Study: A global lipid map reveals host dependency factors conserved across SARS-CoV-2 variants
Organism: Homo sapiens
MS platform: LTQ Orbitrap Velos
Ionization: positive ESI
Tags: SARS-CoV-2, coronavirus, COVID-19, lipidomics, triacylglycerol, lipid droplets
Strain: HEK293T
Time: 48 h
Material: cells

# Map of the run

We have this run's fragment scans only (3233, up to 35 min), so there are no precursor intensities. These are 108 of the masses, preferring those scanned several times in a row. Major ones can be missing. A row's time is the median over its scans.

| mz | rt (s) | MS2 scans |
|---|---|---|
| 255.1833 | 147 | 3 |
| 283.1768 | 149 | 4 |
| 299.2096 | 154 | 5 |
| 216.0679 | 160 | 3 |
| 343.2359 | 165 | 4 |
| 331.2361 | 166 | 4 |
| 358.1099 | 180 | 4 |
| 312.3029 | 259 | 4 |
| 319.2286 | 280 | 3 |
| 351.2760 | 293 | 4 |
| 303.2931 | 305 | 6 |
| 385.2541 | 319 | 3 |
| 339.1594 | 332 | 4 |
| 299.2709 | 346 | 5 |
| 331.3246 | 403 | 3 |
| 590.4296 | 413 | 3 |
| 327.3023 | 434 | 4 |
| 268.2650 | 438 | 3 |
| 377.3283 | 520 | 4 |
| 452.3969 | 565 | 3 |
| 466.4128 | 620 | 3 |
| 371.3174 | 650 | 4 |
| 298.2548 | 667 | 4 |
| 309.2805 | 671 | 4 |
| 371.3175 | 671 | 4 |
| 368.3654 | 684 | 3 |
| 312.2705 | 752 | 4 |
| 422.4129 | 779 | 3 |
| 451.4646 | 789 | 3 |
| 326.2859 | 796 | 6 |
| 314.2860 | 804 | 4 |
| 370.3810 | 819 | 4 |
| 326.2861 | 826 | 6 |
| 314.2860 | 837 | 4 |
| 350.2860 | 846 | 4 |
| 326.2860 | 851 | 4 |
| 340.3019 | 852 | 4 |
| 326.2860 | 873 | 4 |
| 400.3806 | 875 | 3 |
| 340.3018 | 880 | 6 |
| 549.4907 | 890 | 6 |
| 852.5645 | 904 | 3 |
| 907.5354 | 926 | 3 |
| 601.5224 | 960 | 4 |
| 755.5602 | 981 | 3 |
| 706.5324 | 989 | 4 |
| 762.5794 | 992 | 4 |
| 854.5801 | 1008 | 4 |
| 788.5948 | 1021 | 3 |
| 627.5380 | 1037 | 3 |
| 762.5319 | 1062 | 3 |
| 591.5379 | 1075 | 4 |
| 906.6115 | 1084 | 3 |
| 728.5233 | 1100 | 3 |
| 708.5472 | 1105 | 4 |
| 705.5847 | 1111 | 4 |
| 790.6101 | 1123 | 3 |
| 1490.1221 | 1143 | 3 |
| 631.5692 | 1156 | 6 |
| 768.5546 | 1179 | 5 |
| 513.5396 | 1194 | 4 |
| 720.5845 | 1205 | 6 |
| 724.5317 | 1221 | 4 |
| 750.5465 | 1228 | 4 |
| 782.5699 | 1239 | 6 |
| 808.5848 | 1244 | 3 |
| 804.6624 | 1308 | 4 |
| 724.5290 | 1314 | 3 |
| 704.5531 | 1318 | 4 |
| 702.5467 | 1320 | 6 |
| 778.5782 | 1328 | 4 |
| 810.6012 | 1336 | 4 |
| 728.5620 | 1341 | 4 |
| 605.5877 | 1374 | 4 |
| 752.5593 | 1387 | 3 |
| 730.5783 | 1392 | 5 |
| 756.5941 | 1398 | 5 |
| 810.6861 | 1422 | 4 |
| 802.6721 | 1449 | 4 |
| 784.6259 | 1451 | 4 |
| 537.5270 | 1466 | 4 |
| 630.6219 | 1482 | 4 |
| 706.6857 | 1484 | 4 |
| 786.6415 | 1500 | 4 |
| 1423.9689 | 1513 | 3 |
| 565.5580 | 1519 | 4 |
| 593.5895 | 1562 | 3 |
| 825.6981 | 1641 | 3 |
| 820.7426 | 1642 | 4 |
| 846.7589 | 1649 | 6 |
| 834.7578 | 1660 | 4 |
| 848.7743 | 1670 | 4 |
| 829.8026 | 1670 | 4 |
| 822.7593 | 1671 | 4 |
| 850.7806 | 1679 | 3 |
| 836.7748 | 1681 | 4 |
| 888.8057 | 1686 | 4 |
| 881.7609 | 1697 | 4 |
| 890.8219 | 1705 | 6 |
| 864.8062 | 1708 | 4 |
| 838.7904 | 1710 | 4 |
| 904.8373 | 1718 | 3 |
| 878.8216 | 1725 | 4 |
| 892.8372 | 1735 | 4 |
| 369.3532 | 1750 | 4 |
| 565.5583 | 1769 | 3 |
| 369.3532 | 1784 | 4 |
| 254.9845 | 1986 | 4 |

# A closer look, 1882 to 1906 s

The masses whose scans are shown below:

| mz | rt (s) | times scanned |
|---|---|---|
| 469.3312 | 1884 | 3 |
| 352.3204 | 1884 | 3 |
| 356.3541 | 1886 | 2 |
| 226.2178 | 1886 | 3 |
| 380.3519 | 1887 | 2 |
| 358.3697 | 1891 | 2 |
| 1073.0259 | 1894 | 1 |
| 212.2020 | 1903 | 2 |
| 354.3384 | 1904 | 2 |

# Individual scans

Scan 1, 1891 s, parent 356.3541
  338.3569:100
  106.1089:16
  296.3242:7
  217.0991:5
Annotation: Ion formula C22H46NO2+; adduct and structure open. Much of the strong signal is not assigned to this ion.

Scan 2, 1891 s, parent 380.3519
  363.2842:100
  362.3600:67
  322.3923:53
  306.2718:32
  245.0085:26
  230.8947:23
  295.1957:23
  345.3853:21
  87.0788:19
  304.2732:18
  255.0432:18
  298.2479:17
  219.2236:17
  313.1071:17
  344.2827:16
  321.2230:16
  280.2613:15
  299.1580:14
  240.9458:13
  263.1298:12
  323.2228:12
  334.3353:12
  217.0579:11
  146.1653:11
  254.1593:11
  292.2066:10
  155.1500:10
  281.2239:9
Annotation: Ion formula C22H47NNaO2+; adduct and structure open. Another ion of the same compound would help confirm this. Much of the strong signal is not assigned to this ion.

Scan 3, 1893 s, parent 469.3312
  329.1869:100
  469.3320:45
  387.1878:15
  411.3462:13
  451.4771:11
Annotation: Ion formula probably C28H46NaO4+. This scan alone may not settle the call. Much of the strong signal is not assigned to this ion.

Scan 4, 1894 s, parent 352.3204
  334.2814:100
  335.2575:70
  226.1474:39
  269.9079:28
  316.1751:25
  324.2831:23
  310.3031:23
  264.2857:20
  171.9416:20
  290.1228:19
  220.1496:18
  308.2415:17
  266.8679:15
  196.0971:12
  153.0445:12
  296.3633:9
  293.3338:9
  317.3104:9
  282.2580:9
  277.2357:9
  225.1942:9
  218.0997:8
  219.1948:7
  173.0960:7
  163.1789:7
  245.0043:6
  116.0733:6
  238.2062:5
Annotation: Ion formula probably C20H43NNaO2+. Another ion of the same compound would help confirm this. Much of the strong signal is not assigned to this ion.

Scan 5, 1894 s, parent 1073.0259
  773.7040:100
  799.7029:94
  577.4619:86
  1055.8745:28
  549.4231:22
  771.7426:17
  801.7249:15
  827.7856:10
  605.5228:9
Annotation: Ion formula probably C69H134NO6+. Much of the strong signal is not assigned to this ion.

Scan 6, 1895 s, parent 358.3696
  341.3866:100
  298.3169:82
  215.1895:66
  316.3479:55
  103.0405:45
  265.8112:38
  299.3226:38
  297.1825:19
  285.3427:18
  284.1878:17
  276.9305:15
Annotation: Ion formula probably C22H48NO2+.

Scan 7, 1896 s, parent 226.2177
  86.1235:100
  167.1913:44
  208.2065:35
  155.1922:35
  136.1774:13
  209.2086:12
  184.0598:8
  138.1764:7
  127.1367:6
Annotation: Ion formula probably C14H28NO+. This scan alone may not settle the call. Much of the strong signal is not assigned to this ion.

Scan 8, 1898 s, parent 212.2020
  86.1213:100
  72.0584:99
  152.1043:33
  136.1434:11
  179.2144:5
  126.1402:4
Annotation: Ion formula probably C13H26NO+. Much of the strong signal is not assigned to this ion.

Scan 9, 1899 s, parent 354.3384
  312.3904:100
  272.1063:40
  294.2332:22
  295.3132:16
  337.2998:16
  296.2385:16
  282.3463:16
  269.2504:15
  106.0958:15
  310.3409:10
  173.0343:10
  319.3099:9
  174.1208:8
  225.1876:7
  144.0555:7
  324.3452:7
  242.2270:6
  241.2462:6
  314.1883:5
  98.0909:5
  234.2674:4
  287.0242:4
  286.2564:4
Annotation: Ion formula probably C22H44NO2+. Much of the strong signal is not assigned to this ion.

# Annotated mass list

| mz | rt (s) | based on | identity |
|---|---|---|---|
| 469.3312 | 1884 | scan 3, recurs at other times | tentatively C28H46NaO4+ (the spectrum may be mixed) (perhaps background, or a peak's tail) |
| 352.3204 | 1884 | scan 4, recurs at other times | tentatively C20H43NNaO2+ (the spectrum may be mixed) (perhaps background, or a peak's tail) |
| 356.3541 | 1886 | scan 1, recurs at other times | probably C22H46NO2+ (the spectrum may be mixed) (perhaps background, or a peak's tail) |
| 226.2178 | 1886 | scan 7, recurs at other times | tentatively C14H28NO+ (the spectrum may be mixed) (perhaps background, or a peak's tail) |
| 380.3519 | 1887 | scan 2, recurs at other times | probably C22H47NNaO2+ (the spectrum may be mixed) (perhaps background, or a peak's tail) |
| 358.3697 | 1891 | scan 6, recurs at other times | tentatively C22H48NO2+ (perhaps background, or a peak's tail) |
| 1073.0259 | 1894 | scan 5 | tentatively C69H134NO6+ (the spectrum may be mixed) |
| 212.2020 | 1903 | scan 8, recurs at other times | tentatively C13H26NO+ (the spectrum may be mixed) (perhaps background, or a peak's tail) |
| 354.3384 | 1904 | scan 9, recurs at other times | tentatively C22H44NO2+ (the spectrum may be mixed) (perhaps background, or a peak's tail) |